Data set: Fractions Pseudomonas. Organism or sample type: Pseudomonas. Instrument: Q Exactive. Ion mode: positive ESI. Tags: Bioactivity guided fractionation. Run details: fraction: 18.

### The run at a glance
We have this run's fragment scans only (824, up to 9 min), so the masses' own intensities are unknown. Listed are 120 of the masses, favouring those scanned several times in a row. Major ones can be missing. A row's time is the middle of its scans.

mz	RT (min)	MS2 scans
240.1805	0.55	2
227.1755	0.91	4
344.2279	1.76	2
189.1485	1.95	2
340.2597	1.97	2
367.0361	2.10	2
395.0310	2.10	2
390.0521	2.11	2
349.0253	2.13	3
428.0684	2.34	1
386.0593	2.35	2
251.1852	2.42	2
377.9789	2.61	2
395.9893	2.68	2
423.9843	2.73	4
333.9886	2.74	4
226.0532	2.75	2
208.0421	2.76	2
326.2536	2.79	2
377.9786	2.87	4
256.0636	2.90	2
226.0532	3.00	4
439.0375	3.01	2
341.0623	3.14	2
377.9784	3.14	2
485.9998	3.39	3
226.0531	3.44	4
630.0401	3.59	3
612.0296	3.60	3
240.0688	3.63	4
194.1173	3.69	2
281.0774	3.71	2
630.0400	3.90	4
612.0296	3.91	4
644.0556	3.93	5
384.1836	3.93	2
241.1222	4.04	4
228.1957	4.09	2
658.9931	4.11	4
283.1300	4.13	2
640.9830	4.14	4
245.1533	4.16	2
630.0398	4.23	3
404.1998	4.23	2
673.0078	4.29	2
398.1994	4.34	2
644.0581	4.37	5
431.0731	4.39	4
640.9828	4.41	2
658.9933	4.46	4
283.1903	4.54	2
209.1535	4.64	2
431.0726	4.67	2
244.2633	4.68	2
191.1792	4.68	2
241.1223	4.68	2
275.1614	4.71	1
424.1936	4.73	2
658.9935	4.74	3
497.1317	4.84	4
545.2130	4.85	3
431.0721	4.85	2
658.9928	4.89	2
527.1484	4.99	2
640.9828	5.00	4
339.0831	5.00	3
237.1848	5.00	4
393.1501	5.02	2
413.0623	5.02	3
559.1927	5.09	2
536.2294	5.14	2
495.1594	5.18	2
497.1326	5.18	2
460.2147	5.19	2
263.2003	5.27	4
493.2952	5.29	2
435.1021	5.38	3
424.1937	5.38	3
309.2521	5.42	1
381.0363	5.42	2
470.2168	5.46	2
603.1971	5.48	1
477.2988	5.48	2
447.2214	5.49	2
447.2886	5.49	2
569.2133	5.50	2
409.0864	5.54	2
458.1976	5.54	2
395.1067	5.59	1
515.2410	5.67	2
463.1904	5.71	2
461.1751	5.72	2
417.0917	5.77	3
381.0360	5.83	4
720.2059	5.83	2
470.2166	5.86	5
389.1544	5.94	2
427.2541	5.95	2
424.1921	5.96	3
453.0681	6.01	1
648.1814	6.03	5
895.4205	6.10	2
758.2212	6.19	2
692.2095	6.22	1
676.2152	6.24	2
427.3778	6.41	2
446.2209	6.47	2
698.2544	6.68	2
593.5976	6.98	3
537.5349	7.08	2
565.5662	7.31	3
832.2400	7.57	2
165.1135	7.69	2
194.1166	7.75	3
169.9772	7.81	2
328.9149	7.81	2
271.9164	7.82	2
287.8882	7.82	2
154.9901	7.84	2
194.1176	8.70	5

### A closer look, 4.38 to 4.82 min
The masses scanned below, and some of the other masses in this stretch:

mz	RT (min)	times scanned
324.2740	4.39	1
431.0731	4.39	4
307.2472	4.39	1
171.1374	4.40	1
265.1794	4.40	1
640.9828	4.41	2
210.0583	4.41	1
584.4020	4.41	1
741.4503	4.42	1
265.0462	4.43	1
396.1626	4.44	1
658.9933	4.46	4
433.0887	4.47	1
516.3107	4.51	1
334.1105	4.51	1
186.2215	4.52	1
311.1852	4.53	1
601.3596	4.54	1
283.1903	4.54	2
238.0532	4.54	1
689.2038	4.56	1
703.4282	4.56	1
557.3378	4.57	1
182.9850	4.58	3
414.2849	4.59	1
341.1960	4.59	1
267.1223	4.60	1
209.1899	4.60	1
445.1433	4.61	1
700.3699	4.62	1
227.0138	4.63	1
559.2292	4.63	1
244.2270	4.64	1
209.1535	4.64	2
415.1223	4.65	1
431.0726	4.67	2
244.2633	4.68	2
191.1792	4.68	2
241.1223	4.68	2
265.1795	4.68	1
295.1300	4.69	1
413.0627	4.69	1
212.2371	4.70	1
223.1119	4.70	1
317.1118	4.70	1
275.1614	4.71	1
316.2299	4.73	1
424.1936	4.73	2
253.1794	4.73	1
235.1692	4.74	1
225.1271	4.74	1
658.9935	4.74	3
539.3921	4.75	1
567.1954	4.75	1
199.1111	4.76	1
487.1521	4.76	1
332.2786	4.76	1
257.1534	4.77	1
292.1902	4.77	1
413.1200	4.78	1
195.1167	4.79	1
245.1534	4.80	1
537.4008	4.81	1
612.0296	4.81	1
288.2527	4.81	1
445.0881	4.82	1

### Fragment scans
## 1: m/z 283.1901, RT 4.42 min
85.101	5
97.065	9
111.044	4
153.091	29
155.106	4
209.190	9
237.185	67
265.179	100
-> Likely formula C16H26O4 ([M+H]+, ion C16H27O4+).
Annotated peaks: 85.101 C6H13+; 97.065 C6H9O+; 111.044 C6H7O2+; 153.091 C9H13O2+; 155.106 C9H15O2+; 209.190 C14H25O+; 237.185 C15H25O2+; 265.179 C16H25O3+

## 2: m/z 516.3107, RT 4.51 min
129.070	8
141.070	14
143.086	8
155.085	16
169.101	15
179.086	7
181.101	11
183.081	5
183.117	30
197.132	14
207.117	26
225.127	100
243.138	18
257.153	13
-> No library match. Formula candidates: C33H42NO4+ 0.78. Assuming C33H42NO4+: fragments: 257.153 C17H21O2+, 243.138 C16H19O2+, 225.127 C16H17O+, 207.117 C16H15+, 197.132 C15H17+, 183.117 C14H15+, 183.081 C13H11O+, 181.101 C14H13+, 179.086 C14H11+, 169.101 C13H13+, 155.085 C12H11+, 143.086 C11H11+, 141.070 C11H9+, 129.070 C10H9+.

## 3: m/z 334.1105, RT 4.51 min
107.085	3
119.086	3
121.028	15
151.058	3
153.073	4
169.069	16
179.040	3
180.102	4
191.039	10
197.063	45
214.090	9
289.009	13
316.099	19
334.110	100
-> Likely formula C17H19NO4S ([M+H]+, ion C17H20NO4S+).
Annotated peaks: 107.085 C8H11+; 119.086 C9H11+; 121.028 C7H5O2+; 151.058 C9H11S+; 153.073 C9H13S+; 169.069 C9H13OS+; 180.102 C10H14NO2+; 191.039 C10H9NOS+•; 197.063 C10H13O2S+; 214.090 C10H16NO2S+; 316.099 C17H18NO3S+; 334.110 C17H20NO4S+ (precursor)

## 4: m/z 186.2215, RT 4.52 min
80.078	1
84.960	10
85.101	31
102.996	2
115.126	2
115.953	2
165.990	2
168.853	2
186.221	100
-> Ion formula C12H28N+; adduct and structure open.
Annotated peaks: 85.101 C6H13+; 186.221 C12H28N+ (precursor)

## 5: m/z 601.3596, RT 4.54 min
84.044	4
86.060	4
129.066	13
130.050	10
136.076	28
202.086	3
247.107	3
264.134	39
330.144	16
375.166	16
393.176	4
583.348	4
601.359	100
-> Best ion formula, uncertain: C32H49N4O7+.
Annotated peaks: 84.044 C4H6NO+; 86.060 C4H8NO+; 129.066 C5H9N2O2+; 130.050 C5H8NO3+; 136.076 C8H10NO+; 202.086 C12H12NO2+; 247.107 C13H15N2O3+; 264.134 C13H18N3O3+; 330.144 C17H20N3O4+; 375.166 C18H23N4O5+; 393.176 C18H25N4O6+; 583.348 C32H47N4O6+; 601.359 C32H49N4O7+ (precursor)

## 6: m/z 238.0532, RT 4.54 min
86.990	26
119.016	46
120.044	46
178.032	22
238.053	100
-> Likely formula C11H11NO3S ([M+H]+, ion C11H12NO3S+). Class: Carboxylic acids and derivatives.
Candidates for C11H11NO3S [M+H]+, with the chance of each: COC(=O)C1CSC(c2ccccc2O)=N1 (0.46); other (0.54)
Annotated peaks: 86.990 C3H3OS+; 119.016 C4H7O2S+; 120.044 C7H6NO+; 178.032 C9H8NOS+; 238.053 C11H12NO3S+ (precursor)

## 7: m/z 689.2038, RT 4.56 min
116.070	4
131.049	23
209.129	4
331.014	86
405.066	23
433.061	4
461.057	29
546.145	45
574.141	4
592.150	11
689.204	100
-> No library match. Formula candidates: C28H37N2O18+ 0.26.

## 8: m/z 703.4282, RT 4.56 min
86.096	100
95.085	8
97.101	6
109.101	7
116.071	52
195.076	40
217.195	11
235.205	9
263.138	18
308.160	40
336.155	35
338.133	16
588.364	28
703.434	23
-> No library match. No formula scored well. By mass alone: 116.071 C5H10NO2+, 109.101 C8H13+, 97.101 C7H13+, 95.085 C7H11+, 86.096 C5H12N+. Often a marker: 86.096 (leucine or isoleucine immonium); isomers are possible.

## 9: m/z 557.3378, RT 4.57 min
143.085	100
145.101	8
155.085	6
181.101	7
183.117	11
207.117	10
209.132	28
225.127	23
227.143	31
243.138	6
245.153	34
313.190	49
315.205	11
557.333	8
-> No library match. Formula candidates: C35H45N2O4+ 0.14. By mass alone: 155.085 C12H11+, 145.101 C11H13+, 143.085 C11H11+.

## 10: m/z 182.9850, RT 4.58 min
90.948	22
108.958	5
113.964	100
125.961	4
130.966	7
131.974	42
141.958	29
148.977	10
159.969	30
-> Reads as inorganic or metal-containing ion.

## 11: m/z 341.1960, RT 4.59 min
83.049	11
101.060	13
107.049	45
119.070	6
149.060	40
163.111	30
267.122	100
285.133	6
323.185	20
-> Ion formula C18H29O6+; adduct and structure open. Class: Benzene and substituted derivatives.
Annotated peaks: 83.049 C5H7O+; 101.060 C5H9O2+; 107.049 C7H7O+; 119.070 C5H11O3+; 149.060 C9H9O2+; 163.111 C11H15O+; 267.122 C14H19O5+; 285.133 C14H21O6+; 323.185 C18H27O5+

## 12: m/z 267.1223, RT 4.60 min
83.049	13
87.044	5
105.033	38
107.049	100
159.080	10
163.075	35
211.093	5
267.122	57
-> Ion formula C14H19O5+; adduct and structure open.
Annotated peaks: 83.049 C5H7O+; 87.044 C4H7O2+; 105.033 C7H5O+; 107.049 C7H7O+; 159.080 C11H11O+; 163.075 C10H11O2+; 267.122 C14H19O5+ (precursor)

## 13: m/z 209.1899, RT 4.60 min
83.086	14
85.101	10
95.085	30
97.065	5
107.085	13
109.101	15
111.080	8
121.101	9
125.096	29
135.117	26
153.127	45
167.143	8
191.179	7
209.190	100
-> Ion formula C14H25O+; adduct and structure open.
Annotated peaks: 83.086 C6H11+; 85.101 C6H13+; 95.085 C7H11+; 97.065 C6H9O+; 107.085 C8H11+; 109.101 C8H13+; 111.080 C7H11O+; 121.101 C9H13+; 125.096 C8H13O+; 135.117 C10H15+; 153.127 C10H17O+; 167.143 C11H19O+; 191.179 C14H23+; 209.190 C14H25O+ (precursor)

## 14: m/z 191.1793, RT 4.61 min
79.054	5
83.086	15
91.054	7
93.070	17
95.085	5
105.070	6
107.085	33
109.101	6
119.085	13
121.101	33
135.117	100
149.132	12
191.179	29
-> Ion formula C14H23+; adduct and structure open.
Annotated peaks: 79.054 C6H7+; 83.086 C6H11+; 91.054 C7H7+; 93.070 C7H9+; 95.085 C7H11+; 105.070 C8H9+; 107.085 C8H11+; 109.101 C8H13+; 119.085 C9H11+; 121.101 C9H13+; 135.117 C10H15+; 149.132 C11H17+; 191.179 C14H23+ (precursor)

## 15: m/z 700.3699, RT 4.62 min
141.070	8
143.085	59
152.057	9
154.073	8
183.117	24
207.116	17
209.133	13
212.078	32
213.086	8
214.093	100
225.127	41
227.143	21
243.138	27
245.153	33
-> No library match. No formula scored well. By mass alone: 143.085 C11H11+, 141.070 C11H9+.

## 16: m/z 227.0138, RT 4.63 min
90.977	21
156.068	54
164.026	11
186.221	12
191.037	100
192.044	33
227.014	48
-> Likely formula C10H8Cl2N2 ([M+H]+, ion C10H9Cl2N2+).
Candidates for C10H8Cl2N2 [M+H]+, with the chance of each: aminopyrrolnitrin, Nc1c(Cl)cccc1-c1c[nH]cc1Cl (0.39); 2,7-dichloronaphthalene-1,8-diamine, Nc1c(Cl)ccc2ccc(Cl)c(N)c12 (0.04); other (0.57)
Annotated peaks: 164.026 C9H7ClN+; 191.037 C10H8ClN2+; 192.044 C10H9ClN2+•; 227.014 C10H9Cl2N2+ (precursor)

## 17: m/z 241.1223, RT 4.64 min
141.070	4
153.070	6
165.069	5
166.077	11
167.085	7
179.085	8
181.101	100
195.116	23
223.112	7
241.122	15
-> Ion formula C16H17O2+; adduct and structure open.
Annotated peaks: 141.070 C11H9+; 153.070 C12H9+; 165.069 C13H9+; 166.077 C13H10+•; 167.085 C13H11+; 179.085 C14H11+; 181.101 C14H13+; 195.116 C15H15+; 223.112 C16H15O+; 241.122 C16H17O2+ (precursor)

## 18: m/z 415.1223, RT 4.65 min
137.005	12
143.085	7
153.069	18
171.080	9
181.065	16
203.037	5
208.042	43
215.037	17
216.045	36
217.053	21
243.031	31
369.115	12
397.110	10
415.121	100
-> Likely formula C23H18N4O2S ([M+H]+, ion C23H19N4O2S+).
Annotated peaks: 137.005 C7H5OS+; 143.085 C11H11+; 171.080 C12H11O+; 181.065 C13H9O+; 208.042 C10H10NO2S+; 369.115 C22H17N4S+; 397.110 C23H17N4OS+; 415.121 C23H19N4O2S+ (precursor)

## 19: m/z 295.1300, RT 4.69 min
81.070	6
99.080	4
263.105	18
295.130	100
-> Best ion formula, uncertain: C17H20NaO3+.
Annotated peaks: 81.070 C6H9+; 99.080 C6H11O+; 263.105 C16H16NaO2+; 295.130 C17H20NaO3+ (precursor)

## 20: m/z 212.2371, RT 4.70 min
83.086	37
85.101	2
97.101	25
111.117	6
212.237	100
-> Ion formula C14H30N+; adduct and structure open.
Annotated peaks: 83.086 C6H11+; 85.101 C6H13+; 97.101 C7H13+; 111.117 C8H15+; 212.237 C14H30N+ (precursor)

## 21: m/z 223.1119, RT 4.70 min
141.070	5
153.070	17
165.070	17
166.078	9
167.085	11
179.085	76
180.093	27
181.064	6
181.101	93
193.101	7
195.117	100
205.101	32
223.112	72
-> Ion formula C16H15O+; adduct and structure open.
Annotated peaks: 141.070 C11H9+; 153.070 C12H9+; 165.070 C13H9+; 167.085 C13H11+; 179.085 C14H11+; 180.093 C14H12+•; 181.064 C13H9O+; 181.101 C14H13+; 193.101 C15H13+; 195.117 C15H15+; 205.101 C16H13+; 223.112 C16H15O+ (precursor)

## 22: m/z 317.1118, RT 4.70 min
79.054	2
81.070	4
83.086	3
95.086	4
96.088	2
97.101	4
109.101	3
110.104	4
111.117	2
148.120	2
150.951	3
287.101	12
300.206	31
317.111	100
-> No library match. No formula scored well. Precursor loses CH2O to 287.101. By mass alone: 111.117 C8H15+, 109.101 C8H13+, 97.101 C7H13+, 95.086 C7H11+, 83.086 C6H11+, 81.070 C6H9+, 79.054 C6H7+.

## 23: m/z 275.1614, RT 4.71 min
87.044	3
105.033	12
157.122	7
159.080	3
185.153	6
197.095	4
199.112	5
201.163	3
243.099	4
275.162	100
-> Ion formula C15H24NaO3+; adduct and structure open. This ion alone may not settle the call.
Annotated peaks: 87.044 C4H7O2+; 105.033 C7H5O+; 157.122 C9H17O2+; 185.153 C11H21O2+; 201.163 C15H21+; 275.162 C15H24NaO3+ (precursor)

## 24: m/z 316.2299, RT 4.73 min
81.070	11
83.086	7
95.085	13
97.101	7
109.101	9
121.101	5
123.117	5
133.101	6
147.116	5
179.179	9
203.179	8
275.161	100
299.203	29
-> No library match. No formula scored well. Precursor loses NH3 to 299.203. By mass alone: 123.117 C9H15+, 109.101 C8H13+, 97.101 C7H13+, 95.085 C7H11+, 83.086 C6H11+, 81.070 C6H9+.

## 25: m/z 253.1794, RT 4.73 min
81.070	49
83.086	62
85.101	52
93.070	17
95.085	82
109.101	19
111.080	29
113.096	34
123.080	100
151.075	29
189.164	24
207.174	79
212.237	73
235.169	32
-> Ion formula C15H25O3+; adduct and structure open.
Annotated peaks: 81.070 C6H9+; 83.086 C6H11+; 85.101 C6H13+; 93.070 C7H9+; 95.085 C7H11+; 109.101 C8H13+; 111.080 C7H11O+; 113.096 C7H13O+; 123.080 C8H11O+; 151.075 C9H11O2+; 189.164 C14H21+; 207.174 C14H23O+; 235.169 C15H23O2+

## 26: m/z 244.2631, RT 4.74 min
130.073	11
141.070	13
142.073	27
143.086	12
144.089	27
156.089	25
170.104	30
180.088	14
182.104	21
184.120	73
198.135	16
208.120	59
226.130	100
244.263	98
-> Best ion formula, uncertain: C15H34NO+. Some main peaks are unassigned, so the spectrum may be mixed.

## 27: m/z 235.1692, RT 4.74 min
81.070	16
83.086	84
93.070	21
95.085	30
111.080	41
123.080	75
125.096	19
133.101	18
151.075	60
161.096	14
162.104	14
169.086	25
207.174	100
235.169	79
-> Ion formula C15H23O2+; adduct and structure open.
Annotated peaks: 81.070 C6H9+; 83.086 C6H11+; 93.070 C7H9+; 95.085 C7H11+; 111.080 C7H11O+; 123.080 C8H11O+; 125.096 C8H13O+; 133.101 C10H13+; 151.075 C9H11O2+; 161.096 C11H13O+; 162.104 C11H14O+•; 207.174 C14H23O+; 235.169 C15H23O2+ (precursor)

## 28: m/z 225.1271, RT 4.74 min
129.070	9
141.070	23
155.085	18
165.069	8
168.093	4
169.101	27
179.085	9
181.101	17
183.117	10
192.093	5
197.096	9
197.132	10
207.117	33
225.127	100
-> Ion formula C16H17O+; adduct and structure open.
Annotated peaks: 129.070 C10H9+; 141.070 C11H9+; 155.085 C12H11+; 165.069 C13H9+; 168.093 C13H12+•; 169.101 C13H13+; 179.085 C14H11+; 181.101 C14H13+; 183.117 C14H15+; 192.093 C15H12+•; 197.096 C14H13O+; 197.132 C15H17+; 207.117 C16H15+; 225.127 C16H17O+ (precursor)

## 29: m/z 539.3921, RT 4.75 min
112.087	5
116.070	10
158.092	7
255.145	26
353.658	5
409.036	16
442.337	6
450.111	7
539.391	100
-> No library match. No formula scored well. By mass alone: 158.092 C6H12N3O2+, 116.070 C5H10NO2+.

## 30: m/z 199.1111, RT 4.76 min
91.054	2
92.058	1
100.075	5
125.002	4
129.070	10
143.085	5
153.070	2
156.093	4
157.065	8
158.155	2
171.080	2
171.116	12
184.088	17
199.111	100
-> Ion formula C14H15O+; adduct and structure open.
Annotated peaks: 91.054 C7H7+; 129.070 C10H9+; 143.085 C11H11+; 153.070 C12H9+; 156.093 C12H12+•; 157.065 C11H9O+; 171.080 C12H11O+; 171.116 C13H15+; 184.088 C13H12O+•; 199.111 C14H15O+ (precursor)

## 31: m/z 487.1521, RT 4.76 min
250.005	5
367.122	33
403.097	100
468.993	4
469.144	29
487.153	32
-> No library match. Formula candidates: C18H28N2NaO12+ 0.79; C24H30Cl2N2NaO3+ 0.11. If right, neutral C18H28N2O12, [M+Na]+.

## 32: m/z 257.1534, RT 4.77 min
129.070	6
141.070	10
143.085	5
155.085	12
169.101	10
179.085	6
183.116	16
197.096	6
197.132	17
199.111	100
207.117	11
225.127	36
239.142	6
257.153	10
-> Ion formula C17H21O2+; adduct and structure open.
Annotated peaks: 129.070 C10H9+; 141.070 C11H9+; 143.085 C11H11+; 155.085 C12H11+; 169.101 C13H13+; 179.085 C14H11+; 183.116 C14H15+; 197.096 C14H13O+; 197.132 C15H17+; 199.111 C14H15O+; 207.117 C16H15+; 225.127 C16H17O+; 239.142 C17H19O+; 257.153 C17H21O2+ (precursor)

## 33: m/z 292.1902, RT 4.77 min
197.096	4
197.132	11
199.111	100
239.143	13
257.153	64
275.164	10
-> Ion formula C17H26NO3+; adduct and structure open.
Annotated peaks: 197.096 C14H13O+; 197.132 C15H17+; 199.111 C14H15O+; 239.143 C17H19O+; 257.153 C17H21O2+; 275.164 C17H23O3+

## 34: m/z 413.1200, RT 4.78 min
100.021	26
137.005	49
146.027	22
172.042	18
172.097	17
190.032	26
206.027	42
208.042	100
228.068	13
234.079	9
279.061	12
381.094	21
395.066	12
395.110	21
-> Best ion formula, uncertain: C18H25N2O5S2+.
Annotated peaks: 100.021 C4H6NS+; 137.005 C7H5OS+; 146.027 C5H8NO2S+; 172.042 C7H10NO2S+; 172.097 C8H14NO3+; 190.032 C10H8NOS+; 206.027 C10H8NO2S+; 208.042 C10H10NO2S+; 228.068 C10H14NO3S+; 234.079 C9H16NO4S+; 279.061 C13H15N2OS2+; 381.094 C17H21N2O4S2+; 395.110 C18H23N2O4S2+

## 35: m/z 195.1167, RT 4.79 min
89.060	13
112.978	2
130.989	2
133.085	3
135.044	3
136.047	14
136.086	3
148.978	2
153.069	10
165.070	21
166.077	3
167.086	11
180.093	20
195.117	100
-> Ion formula C15H15+; adduct and structure open. This scan alone may not settle the call.
Annotated peaks: 153.069 C12H9+; 165.070 C13H9+; 166.077 C13H10+•; 167.086 C13H11+; 180.093 C14H12+•; 195.117 C15H15+ (precursor)

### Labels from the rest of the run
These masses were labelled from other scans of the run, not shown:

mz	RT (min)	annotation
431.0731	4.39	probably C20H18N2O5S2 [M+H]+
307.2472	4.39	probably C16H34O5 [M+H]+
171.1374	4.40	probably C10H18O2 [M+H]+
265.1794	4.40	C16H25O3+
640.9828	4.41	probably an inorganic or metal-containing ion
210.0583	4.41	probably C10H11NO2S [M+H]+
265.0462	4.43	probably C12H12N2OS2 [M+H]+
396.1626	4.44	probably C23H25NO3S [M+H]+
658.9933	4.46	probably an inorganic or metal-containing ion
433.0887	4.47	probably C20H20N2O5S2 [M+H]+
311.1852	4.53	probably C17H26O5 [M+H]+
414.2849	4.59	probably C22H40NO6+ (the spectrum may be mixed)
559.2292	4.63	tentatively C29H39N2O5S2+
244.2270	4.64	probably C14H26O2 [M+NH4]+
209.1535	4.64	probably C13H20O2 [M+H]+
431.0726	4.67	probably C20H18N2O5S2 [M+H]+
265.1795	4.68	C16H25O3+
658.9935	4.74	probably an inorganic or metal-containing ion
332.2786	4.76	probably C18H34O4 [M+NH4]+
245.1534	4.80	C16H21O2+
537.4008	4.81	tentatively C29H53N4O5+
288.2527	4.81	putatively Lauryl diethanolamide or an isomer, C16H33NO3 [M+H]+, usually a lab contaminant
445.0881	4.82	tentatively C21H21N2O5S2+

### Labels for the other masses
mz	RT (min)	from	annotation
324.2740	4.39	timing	probably [M+NH4]+ of the molecule that gives 307.2472 (C16H34O5)
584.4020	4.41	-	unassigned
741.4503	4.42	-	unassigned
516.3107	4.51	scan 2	unassigned
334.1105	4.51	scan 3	probably C17H19NO4S [M+H]+
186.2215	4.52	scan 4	C12H28N+
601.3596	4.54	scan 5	tentatively C32H49N4O7+
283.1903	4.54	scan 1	probably C16H26O4 [M+H]+
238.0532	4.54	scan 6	probably C11H11NO3S [M+H]+
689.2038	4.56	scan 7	unassigned
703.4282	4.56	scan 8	unassigned
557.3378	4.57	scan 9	unassigned
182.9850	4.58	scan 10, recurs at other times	probably an inorganic or metal-containing ion (perhaps background, or a peak's tail)
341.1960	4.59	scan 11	C18H29O6+
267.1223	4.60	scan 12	C14H19O5+
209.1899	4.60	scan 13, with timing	probably [M+H-H2O]+ of the molecule that gives 244.2270 (C14H26O2)
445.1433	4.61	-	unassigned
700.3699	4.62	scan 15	unassigned
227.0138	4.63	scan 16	probably C10H8Cl2N2 [M+H]+
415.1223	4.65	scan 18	probably C23H18N4O2S [M+H]+
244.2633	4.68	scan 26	tentatively C15H34NO+ (the spectrum may be mixed)
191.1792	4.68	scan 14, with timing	probably [M+H-2H2O]+ of the molecule that gives 244.2270 (C14H26O2)
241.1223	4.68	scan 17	C16H17O2+
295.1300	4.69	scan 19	tentatively C17H20NaO3+
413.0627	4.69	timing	probably [M+H-H2O]+ of the molecule that gives 431.0726 (C20H18N2O5S2)
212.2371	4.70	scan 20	C14H30N+
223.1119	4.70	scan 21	C16H15O+
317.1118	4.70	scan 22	unassigned
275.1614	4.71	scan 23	probably C15H24NaO3+
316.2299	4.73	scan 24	unassigned
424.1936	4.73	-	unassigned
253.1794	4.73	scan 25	C15H25O3+
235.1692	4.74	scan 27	C15H23O2+
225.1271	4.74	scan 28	C16H17O+
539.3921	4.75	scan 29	unassigned
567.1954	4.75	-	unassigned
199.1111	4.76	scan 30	C14H15O+
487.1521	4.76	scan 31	unassigned
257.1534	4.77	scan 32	C17H21O2+
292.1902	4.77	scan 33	C17H26NO3+
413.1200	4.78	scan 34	tentatively C18H25N2O5S2+
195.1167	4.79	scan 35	probably C15H15+
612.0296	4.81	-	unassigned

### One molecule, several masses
- At 4.39 min, 2 masses probably come from one molecule, C16H34O5: 307.2472 [M+H]+ and 324.2740 [M+NH4]+.
- At 4.64 min, 3 masses probably come from one molecule, C14H26O2: 244.2270 [M+NH4]+, 209.1899 [M+H-H2O]+ and 191.1792 [M+H-2H2O]+.
- At 4.67 min, 2 masses probably come from one molecule, C20H18N2O5S2: 431.0726 [M+H]+ and 413.0627 [M+H-H2O]+.